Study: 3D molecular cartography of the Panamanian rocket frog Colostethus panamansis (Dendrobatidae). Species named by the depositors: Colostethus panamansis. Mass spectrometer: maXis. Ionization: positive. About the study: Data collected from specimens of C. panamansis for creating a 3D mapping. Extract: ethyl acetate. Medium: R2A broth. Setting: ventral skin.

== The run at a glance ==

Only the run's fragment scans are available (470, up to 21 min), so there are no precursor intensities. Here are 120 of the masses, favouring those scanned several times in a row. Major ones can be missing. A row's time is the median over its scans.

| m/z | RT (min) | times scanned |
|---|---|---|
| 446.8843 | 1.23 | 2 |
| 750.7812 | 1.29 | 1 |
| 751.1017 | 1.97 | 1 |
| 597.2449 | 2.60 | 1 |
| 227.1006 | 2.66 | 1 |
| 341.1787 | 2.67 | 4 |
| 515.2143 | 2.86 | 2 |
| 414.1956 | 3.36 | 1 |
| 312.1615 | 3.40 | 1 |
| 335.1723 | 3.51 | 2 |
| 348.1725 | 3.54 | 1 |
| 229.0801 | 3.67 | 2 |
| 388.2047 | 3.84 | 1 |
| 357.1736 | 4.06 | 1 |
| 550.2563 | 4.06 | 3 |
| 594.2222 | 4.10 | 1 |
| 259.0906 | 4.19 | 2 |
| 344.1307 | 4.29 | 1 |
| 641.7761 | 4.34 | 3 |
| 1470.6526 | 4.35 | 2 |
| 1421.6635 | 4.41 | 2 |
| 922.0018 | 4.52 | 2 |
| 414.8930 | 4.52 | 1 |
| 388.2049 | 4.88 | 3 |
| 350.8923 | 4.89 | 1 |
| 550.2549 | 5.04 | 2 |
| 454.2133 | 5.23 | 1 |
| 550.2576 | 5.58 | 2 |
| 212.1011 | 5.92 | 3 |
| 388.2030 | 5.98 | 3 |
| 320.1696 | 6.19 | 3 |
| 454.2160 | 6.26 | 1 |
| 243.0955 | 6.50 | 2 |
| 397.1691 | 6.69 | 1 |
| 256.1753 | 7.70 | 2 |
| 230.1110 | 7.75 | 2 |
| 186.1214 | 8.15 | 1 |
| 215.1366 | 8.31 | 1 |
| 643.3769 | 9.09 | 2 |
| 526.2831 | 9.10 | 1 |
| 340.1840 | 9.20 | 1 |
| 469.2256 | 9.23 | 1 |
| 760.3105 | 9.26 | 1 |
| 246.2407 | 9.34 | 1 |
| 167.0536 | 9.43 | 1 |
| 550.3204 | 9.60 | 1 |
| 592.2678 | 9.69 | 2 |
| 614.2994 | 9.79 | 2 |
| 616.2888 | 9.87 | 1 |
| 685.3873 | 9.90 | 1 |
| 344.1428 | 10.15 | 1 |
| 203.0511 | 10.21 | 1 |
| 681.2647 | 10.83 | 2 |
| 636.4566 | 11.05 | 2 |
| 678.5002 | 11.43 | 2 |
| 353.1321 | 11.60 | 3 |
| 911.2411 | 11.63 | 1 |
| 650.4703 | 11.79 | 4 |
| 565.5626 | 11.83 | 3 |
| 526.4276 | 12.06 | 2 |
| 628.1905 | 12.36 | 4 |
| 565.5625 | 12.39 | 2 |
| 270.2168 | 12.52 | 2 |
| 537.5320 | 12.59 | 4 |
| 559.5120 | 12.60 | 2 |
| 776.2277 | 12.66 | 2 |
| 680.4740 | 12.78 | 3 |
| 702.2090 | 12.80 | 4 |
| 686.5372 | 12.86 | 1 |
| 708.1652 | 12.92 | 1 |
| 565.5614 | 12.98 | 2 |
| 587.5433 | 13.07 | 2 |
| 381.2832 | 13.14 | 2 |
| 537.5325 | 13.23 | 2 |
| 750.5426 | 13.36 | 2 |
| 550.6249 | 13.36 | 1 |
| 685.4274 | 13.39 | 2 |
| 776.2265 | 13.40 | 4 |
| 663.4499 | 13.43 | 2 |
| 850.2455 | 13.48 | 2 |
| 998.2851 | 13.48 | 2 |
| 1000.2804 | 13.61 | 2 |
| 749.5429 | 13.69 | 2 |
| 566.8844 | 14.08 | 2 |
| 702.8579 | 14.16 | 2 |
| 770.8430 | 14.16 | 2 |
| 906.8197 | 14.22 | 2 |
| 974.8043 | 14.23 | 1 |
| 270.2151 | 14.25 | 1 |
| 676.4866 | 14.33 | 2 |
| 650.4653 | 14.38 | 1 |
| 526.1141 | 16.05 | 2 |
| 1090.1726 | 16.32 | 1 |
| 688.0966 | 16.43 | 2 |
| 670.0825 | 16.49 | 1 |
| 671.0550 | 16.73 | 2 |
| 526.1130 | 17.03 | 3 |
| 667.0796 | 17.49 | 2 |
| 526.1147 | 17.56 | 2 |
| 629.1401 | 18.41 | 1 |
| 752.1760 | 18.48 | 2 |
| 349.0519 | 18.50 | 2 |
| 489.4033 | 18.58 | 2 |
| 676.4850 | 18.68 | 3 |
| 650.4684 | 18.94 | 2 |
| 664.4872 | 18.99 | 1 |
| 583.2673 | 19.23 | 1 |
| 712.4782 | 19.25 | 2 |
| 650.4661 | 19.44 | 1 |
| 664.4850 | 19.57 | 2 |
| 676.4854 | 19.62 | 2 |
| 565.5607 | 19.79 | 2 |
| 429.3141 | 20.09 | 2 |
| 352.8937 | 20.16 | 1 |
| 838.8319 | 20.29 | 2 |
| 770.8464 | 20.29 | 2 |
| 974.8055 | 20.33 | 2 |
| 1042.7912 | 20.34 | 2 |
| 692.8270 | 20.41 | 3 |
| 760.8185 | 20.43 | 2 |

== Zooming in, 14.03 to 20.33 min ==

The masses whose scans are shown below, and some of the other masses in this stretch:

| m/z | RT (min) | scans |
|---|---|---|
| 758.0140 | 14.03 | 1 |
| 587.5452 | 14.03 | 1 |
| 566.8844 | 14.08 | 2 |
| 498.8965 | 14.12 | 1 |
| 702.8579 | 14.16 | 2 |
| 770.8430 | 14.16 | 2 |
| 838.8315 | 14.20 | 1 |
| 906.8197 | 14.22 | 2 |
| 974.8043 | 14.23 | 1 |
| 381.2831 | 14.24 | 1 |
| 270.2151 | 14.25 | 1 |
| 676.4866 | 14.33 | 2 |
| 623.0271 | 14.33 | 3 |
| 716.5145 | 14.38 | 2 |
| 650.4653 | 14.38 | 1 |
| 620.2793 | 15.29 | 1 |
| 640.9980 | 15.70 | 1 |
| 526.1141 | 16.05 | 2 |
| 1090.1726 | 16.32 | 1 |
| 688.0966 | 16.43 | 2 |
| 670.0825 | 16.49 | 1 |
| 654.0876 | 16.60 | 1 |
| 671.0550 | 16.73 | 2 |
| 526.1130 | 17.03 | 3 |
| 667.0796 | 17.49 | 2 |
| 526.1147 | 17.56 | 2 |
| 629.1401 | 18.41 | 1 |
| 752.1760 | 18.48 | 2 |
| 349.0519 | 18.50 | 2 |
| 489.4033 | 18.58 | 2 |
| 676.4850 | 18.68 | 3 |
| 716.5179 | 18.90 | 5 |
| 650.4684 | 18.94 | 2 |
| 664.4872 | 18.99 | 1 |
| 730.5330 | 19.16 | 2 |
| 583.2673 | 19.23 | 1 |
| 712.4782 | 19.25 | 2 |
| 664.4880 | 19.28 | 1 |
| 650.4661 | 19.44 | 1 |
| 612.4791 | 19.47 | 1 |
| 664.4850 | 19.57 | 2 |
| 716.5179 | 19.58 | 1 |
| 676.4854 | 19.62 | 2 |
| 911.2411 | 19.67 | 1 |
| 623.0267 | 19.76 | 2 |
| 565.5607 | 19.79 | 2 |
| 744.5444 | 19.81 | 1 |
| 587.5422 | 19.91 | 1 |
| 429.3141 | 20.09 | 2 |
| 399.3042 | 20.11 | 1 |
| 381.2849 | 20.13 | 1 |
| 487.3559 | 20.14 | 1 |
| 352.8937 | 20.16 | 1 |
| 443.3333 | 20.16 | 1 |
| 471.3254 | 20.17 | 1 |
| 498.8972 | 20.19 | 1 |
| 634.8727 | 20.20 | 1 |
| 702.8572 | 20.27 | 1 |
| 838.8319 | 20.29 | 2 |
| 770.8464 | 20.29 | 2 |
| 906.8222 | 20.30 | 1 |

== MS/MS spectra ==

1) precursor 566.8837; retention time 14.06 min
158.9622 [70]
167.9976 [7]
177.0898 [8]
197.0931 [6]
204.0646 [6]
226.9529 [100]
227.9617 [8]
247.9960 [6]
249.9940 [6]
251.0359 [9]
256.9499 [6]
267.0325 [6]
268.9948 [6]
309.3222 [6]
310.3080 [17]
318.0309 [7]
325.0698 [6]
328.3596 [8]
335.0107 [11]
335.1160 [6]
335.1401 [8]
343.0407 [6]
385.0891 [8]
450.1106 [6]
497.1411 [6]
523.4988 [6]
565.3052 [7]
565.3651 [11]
Reads as inorganic or metal-containing ion. This scan alone may not settle the call.

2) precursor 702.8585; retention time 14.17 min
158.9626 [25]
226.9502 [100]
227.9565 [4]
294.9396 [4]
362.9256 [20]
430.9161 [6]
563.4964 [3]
Reads as salt cluster ion. This scan alone may not settle the call.

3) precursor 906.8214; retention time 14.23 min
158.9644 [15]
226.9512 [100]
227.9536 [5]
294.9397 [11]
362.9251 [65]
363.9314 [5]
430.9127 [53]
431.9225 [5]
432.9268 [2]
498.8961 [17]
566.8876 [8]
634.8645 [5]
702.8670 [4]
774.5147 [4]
Reads as salt cluster ion.

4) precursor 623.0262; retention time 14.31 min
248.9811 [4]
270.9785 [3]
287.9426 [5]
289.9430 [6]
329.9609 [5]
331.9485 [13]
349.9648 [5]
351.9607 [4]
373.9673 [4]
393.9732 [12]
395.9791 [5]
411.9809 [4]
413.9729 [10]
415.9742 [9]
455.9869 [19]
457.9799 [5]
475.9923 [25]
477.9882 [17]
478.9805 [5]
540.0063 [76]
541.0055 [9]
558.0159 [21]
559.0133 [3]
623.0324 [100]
Reads as inorganic or metal-containing ion.

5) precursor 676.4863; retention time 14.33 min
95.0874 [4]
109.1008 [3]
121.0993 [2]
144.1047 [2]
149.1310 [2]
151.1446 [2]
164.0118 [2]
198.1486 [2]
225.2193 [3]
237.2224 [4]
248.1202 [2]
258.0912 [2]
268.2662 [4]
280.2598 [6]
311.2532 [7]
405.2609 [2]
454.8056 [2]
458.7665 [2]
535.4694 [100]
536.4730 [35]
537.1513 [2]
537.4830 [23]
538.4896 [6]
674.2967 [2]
Ion formula C36H71NO8P+; adduct and structure open. Likely class: Glycerophospholipids.
Fragment ions: 535.4694 C34H63O4+; 237.2224 C16H29O+

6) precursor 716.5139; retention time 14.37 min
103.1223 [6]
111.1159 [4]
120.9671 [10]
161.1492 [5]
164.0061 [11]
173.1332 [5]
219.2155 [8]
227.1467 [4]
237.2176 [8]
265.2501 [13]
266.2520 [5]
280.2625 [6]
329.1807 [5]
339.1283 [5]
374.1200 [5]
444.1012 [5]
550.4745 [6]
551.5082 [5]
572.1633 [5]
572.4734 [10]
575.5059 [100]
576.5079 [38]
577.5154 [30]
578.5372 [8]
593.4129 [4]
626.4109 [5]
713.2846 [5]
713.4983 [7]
Ion formula C39H75NO8P+; adduct and structure open. Likely class: Glycerophospholipids. This scan alone may not settle the call.
Fragment ions: 593.4129 C31H62O8P+; 575.5059 C37H67O4+; 551.5082 C35H67O4+; 280.2625 C18H34NO+; 265.2501 C18H33O+; 173.1332 C13H17+; 120.9671 C2H2O4P+; 111.1159 C8H15+

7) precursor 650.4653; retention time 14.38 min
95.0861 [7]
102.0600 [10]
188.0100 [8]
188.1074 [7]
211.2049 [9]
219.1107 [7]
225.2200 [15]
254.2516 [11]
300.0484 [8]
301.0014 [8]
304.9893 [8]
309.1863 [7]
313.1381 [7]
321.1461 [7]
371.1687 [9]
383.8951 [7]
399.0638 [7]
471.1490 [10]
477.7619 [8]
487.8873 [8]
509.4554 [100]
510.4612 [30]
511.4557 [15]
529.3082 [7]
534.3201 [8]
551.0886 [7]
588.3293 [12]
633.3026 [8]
Fragments with one fitting formula: 95.0861 C7H11+. Formula candidates: C37H64NO8+ 0.14. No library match.

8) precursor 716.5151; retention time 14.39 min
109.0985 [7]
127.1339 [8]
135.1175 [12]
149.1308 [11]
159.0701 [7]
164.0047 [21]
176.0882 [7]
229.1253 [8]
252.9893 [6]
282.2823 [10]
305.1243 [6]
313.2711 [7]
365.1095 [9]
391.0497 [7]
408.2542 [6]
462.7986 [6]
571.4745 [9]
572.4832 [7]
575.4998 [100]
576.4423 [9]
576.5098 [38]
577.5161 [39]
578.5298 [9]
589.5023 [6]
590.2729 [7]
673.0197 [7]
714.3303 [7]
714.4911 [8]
Best ion formula, uncertain: C39H75NO8P+.
Fragment ions: 576.5098 C33H71NO4P+; 575.4998 C37H67O4+; 571.4745 C37H63O4+; 408.2542 C19H39NO6P+; 313.2711 C19H37O3+; 282.2823 C18H36NO+; 149.1308 C11H17+; 135.1175 C10H15+

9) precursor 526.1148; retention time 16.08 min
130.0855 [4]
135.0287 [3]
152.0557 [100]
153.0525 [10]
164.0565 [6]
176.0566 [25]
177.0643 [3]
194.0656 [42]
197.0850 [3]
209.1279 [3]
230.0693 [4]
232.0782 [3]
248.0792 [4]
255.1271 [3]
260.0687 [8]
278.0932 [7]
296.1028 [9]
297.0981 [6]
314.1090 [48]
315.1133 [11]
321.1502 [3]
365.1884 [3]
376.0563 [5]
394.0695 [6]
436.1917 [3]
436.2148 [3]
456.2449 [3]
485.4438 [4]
C16H25N5O13P+; most likely C16H24N5O13P as [M+H]+. No structure assigned. Likely class: Purine nucleotides.
Fragment ions: 130.0855 C6H12NO2+

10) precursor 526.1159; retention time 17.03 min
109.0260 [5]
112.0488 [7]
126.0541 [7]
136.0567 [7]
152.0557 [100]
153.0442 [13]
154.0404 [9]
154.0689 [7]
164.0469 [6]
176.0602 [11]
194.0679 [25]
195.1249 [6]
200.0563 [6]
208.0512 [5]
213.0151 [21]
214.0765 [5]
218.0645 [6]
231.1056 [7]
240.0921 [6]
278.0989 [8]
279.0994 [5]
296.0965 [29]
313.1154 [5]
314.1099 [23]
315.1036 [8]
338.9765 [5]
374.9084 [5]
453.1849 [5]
Best ion formula, uncertain: C16H25N5O13P+. This scan alone may not settle the call.
Fragment ions: 338.9765 C9H8O12P+; 126.0541 C6H8NO2+; 112.0488 C4H6N3O+

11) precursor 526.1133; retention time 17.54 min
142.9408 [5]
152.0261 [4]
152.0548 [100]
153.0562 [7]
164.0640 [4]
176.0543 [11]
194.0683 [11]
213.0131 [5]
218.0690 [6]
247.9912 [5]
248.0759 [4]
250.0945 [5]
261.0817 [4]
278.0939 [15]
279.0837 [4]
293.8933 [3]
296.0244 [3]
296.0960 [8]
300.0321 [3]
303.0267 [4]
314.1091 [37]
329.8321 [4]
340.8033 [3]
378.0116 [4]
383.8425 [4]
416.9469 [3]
C16H25N5O13P+; most likely C16H24N5O13P as [M+H]+. No structure assigned. Likely class: Purine nucleotides.
Fragment ions: 213.0131 C7H5N2O6+; 176.0543 C6H10NO5+; 152.0548 C4H10NO5+

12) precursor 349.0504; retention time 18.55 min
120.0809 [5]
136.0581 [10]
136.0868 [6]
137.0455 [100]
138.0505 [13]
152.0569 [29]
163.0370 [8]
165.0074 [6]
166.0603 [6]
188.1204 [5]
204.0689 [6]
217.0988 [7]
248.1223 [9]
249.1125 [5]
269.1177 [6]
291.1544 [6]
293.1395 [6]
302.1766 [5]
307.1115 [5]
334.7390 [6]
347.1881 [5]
Best ion formula, uncertain: C10H14N4O8P+. This scan alone may not settle the call.
Fragment ions: 166.0603 C7H8N3O2+; 165.0074 C3H6N2O4P+; 136.0868 C7H10N3+; 120.0809 C8H10N+
Candidates for C10H13N4O8P [M+H]+, with the chance of each: Inosine-5'-monophosphate, O=c1nc[nH]c2c1ncn2C1OC(COP(=O)(O)O)C(O)C1O (0.43); not listed (0.57)

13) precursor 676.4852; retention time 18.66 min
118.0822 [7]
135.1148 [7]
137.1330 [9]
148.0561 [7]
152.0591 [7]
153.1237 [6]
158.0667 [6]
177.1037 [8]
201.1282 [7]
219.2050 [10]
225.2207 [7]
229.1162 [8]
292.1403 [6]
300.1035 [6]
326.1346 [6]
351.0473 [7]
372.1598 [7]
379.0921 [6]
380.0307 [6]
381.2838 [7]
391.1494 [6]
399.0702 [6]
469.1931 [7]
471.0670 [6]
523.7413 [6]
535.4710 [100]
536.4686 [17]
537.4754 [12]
C36H71NO8P+; most likely C36H70NO8P as [M+H]+. No structure assigned.
Fragment ions: 536.4686 C33H62NO4+; 535.4710 C34H63O4+; 326.1346 C12H25NO7P+; 225.2207 C15H29O+; 201.1282 C14H17O+; 137.1330 C10H17+

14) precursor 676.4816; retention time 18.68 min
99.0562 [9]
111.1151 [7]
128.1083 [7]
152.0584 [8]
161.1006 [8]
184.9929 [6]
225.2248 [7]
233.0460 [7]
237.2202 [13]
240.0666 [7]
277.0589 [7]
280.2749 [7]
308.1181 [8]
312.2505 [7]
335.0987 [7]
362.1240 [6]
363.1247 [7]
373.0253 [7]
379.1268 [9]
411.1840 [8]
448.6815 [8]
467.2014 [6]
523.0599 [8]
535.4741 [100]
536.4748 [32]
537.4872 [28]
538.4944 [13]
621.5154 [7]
Fragments with one fitting formula: 111.1151 C8H15+, 99.0562 C4H7N2O+. No formula scored well. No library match.

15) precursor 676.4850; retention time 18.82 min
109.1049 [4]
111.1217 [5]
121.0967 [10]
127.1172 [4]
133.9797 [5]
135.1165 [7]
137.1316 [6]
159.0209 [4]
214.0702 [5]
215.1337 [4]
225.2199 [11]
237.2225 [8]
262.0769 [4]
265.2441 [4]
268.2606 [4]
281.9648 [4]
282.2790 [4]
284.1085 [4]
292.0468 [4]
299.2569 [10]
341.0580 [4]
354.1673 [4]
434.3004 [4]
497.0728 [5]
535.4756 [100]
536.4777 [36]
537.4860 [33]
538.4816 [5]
Probably PE 31:1, C36H70NO8P, as [M+H]+.
Fragment ions: 537.4860 C34H65O4+; 535.4756 C34H63O4+; 299.2569 C18H35O3+; 268.2606 C17H34NO+; 237.2225 C16H29O+; 225.2199 C15H29O+; 214.0702 C9H12NO5+; 159.0209 C6H8O3P+; 137.1316 C10H17+; 135.1165 C10H15+

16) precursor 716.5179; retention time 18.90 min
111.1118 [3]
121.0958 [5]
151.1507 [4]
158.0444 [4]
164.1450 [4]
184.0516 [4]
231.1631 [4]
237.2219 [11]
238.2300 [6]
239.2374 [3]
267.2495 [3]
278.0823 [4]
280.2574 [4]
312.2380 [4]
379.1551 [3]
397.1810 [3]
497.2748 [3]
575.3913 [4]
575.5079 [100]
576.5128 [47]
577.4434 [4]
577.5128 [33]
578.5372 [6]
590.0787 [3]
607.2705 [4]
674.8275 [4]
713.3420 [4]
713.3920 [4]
Best ion formula, uncertain: C39H75NO8P+. Likely class: Glycerophospholipids.
Fragment ions: 575.5079 C37H67O4+; 237.2219 C16H29O+

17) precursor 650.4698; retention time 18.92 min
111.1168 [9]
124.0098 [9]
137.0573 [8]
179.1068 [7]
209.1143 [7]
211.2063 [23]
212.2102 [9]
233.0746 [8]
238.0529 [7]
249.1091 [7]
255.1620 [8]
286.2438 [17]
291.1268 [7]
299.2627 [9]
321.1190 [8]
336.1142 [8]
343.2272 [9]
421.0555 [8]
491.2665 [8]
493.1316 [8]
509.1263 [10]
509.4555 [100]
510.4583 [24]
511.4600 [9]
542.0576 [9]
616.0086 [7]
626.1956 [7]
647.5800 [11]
Best ion formula, uncertain: C34H69NO8P+.
Fragment ions: 509.4555 C32H61O4+; 211.2063 C14H27O+; 179.1068 C11H15O2+; 111.1168 C8H15+

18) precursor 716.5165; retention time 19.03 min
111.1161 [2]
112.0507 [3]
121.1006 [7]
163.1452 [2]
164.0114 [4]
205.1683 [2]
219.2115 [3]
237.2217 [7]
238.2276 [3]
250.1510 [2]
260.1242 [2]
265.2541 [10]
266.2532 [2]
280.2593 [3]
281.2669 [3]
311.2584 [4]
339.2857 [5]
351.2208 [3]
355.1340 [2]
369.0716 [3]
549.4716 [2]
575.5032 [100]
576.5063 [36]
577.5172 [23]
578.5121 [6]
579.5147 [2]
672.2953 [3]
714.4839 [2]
C39H75NO8P+; most likely C39H74NO8P as [M+H]+. No structure assigned. Likely class: Glycerophospholipids.
Fragment ions: 575.5032 C37H67O4+; 339.2857 C21H39O3+; 265.2541 C18H33O+; 237.2217 C16H29O+; 121.1006 C9H13+

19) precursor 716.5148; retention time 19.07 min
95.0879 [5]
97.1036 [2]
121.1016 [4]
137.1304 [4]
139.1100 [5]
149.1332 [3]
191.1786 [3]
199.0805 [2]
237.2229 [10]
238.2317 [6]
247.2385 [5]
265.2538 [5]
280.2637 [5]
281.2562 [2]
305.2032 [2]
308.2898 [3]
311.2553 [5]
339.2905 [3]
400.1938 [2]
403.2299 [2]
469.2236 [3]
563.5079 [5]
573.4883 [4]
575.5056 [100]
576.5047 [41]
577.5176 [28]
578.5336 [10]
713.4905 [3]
Ion formula C39H75NO8P+; adduct and structure open. Likely class: Glycerophospholipids.
Fragment ions: 575.5056 C37H67O4+; 573.4883 C37H65O4+; 563.5079 C36H67O4+; 311.2553 C19H35O3+; 280.2637 C18H34NO+; 265.2538 C18H33O+; 237.2229 C16H29O+; 139.1100 C9H15O+

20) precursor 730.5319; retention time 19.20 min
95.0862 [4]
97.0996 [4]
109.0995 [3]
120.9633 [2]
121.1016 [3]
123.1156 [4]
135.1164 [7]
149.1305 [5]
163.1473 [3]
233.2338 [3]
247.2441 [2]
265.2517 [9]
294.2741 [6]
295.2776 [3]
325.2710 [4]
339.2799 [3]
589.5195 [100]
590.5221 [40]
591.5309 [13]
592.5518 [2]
C40H77NO8P+; most likely C40H76NO8P as [M+H]+. No structure assigned. Likely class: Glycerophospholipids.
Fragment ions: 589.5195 C38H69O4+; 265.2517 C18H33O+; 135.1164 C10H15+; 97.0996 C7H13+; 95.0862 C7H11+

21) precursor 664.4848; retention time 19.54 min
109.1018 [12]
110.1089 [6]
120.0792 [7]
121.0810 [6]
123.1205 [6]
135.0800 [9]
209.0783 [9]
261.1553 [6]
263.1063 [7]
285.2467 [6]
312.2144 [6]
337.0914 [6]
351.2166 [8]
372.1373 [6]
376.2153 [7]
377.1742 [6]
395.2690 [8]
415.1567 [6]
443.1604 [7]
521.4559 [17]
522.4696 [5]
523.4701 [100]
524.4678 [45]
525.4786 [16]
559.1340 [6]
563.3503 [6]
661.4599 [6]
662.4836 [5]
Best ion formula, uncertain: C35H71NO8P+.
Fragment ions: 524.4678 C32H62NO4+; 523.4701 C33H63O4+; 522.4696 C29H65NO4P+; 521.4559 C33H61O4+; 351.2166 C20H31O5+; 312.2144 C17H30NO4+; 135.0800 C9H11O+; 120.0792 C8H10N+; 109.1018 C8H13+

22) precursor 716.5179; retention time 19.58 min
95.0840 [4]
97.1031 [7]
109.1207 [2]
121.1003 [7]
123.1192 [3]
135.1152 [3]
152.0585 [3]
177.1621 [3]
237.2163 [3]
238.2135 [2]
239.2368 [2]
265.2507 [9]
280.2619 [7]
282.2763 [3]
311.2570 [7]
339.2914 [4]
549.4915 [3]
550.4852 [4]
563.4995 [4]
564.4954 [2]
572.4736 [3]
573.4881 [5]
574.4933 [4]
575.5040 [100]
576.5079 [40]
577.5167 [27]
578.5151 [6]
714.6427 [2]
C39H75NO8P+; most likely C39H74NO8P as [M+H]+. No structure assigned. Likely class: Glycerophospholipids.
Fragment ions: 575.5040 C37H67O4+; 574.4933 C33H69NO4P+; 573.4881 C37H65O4+; 339.2914 C21H39O3+; 311.2570 C19H35O3+; 280.2619 C18H34NO+; 265.2507 C18H33O+; 121.1003 C9H13+

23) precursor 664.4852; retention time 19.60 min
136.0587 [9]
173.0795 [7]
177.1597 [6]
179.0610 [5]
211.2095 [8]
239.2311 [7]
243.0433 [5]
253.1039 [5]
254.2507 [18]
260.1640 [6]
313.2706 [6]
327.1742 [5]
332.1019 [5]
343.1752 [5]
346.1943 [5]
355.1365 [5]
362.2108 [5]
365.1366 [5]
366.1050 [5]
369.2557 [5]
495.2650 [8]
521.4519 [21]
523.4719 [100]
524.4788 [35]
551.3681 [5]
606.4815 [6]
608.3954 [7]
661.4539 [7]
C35H71NO8P+; most likely C35H70NO8P as [M+H]+. No structure assigned.
Fragment ions: 606.4815 C33H69NO6P+ (C2H2O2 lost); 551.3681 C28H56O8P+; 523.4719 C33H63O4+; 313.2706 C19H37O3+; 260.1640 C16H22NO2+; 254.2507 C16H32NO+; 173.0795 C8H13O4+; 136.0587 C4H10NO4+

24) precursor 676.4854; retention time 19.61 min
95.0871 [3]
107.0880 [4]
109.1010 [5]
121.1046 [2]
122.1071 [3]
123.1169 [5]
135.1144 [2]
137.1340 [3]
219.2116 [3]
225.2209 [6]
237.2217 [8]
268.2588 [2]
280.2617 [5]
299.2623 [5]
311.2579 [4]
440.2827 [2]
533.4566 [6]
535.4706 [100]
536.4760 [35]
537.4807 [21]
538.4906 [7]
C36H71NO8P+; most likely C36H70NO8P as [M+H]+. No structure assigned. Likely class: Glycerophospholipids.
Fragment ions: 535.4706 C34H63O4+; 533.4566 C34H61O4+; 311.2579 C19H35O3+; 280.2617 C18H34NO+; 237.2217 C16H29O+; 225.2209 C15H29O+; 123.1169 C9H15+; 109.1010 C8H13+

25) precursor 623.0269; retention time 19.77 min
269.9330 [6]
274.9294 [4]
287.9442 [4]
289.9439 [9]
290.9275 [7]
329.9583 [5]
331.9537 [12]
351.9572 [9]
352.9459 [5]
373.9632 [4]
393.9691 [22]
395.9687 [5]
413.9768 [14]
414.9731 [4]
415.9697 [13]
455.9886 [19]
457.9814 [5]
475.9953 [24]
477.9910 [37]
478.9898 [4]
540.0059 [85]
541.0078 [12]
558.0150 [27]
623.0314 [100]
Reads as inorganic or metal-containing ion.

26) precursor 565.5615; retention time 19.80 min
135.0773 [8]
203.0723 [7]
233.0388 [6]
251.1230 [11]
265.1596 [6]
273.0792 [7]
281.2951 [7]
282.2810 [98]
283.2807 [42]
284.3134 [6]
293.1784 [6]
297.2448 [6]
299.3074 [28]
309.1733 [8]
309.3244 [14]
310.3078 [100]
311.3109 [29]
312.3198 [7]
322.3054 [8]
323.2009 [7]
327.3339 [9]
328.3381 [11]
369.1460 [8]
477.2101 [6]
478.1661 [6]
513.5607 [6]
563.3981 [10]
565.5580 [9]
Tentatively N-[2-(hexadecanoylamino)ethyl]octadecanamide, CCCCCCCCCCCCCCCCCC(=O)NCCNC(=O)CCCCCCCCCCCCCCC or a related isomer (C36H72N2O2, [M+H]+). This scan alone may not settle the call.
Fragment ions: 327.3339 C20H43N2O+; 310.3078 C20H40NO+; 309.3244 C20H41N2+; 299.3074 C18H39N2O+; 282.2810 C18H36NO+; 281.2951 C18H37N2+

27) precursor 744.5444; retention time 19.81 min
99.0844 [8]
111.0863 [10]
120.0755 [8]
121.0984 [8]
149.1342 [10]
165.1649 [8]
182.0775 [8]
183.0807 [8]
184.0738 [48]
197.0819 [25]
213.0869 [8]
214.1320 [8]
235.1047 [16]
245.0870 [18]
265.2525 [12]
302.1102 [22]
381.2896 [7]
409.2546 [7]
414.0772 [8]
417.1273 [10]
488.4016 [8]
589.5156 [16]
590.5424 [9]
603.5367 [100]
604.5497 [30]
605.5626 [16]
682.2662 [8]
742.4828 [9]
Fragments with one fitting formula: 165.1649 C12H21+, 149.1342 C11H17+. No formula scored well. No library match.

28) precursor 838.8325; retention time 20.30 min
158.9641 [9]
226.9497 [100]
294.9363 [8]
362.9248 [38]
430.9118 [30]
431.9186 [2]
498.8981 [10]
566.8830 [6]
Reads as salt cluster ion.

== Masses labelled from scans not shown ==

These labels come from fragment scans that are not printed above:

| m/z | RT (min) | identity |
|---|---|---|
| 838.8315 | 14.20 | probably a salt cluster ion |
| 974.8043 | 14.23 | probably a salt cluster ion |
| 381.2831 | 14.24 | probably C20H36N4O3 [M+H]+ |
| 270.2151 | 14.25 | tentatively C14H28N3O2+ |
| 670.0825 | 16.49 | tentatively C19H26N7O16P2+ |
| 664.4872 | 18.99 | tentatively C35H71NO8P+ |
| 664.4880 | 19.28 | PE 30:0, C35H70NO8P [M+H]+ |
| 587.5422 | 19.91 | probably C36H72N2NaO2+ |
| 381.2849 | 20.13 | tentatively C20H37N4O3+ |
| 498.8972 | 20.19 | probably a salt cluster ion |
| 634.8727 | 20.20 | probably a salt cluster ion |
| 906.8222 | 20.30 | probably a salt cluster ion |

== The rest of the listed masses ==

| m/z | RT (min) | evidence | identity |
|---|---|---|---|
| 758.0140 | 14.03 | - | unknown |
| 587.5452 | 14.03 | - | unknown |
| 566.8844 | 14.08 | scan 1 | probably an inorganic or metal-containing ion |
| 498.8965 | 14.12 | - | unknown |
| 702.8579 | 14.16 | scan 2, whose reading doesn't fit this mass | unknown |
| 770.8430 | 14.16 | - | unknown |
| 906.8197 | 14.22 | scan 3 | probably a salt cluster ion |
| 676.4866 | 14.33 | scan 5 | C36H71NO8P+ |
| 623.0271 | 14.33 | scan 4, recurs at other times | probably an inorganic or metal-containing ion (perhaps background, or a peak's tail) |
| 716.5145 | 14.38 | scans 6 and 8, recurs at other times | probably C39H75NO8P+ (perhaps background, or a peak's tail) |
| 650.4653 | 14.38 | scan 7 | unknown |
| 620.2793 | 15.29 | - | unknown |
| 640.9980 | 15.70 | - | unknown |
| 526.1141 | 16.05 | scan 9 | probably C16H24N5O13P [M+H]+ |
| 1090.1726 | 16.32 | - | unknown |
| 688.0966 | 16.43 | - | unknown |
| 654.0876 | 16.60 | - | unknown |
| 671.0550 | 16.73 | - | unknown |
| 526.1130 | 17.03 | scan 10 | tentatively C16H25N5O13P+ |
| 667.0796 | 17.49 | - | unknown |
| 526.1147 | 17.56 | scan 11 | probably C16H24N5O13P [M+H]+ |
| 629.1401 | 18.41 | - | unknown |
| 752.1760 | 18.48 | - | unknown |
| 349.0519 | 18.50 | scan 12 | tentatively C10H14N4O8P+ |
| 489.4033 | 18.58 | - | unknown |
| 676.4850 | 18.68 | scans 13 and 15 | likely PE 31:1, C36H70NO8P [M+H]+ |
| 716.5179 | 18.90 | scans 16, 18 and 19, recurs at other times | probably C39H74NO8P [M+H]+ (perhaps background, or a peak's tail) |
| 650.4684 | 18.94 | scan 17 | tentatively C34H69NO8P+ |
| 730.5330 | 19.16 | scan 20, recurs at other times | probably C40H76NO8P [M+H]+ (perhaps background, or a peak's tail) |
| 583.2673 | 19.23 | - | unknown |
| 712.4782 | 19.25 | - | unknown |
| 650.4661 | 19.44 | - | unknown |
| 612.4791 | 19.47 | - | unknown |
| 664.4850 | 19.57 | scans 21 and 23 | probably C35H70NO8P [M+H]+ |
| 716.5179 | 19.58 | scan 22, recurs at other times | probably C39H74NO8P [M+H]+ (perhaps background, or a peak's tail) |
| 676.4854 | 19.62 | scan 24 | probably C36H70NO8P [M+H]+ |
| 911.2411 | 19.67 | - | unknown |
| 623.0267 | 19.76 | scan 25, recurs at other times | probably an inorganic or metal-containing ion (perhaps background, or a peak's tail) |
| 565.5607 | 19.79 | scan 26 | tentatively N-[2-(hexadecanoylamino)ethyl]octadecanamide or an isomer, C36H72N2O2 [M+H]+, usually a lab contaminant |
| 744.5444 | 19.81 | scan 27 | unknown |
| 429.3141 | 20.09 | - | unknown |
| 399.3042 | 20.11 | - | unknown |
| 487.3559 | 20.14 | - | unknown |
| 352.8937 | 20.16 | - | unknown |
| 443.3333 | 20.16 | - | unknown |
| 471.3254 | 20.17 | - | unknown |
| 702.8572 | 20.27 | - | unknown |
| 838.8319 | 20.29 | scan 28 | probably a salt cluster ion |
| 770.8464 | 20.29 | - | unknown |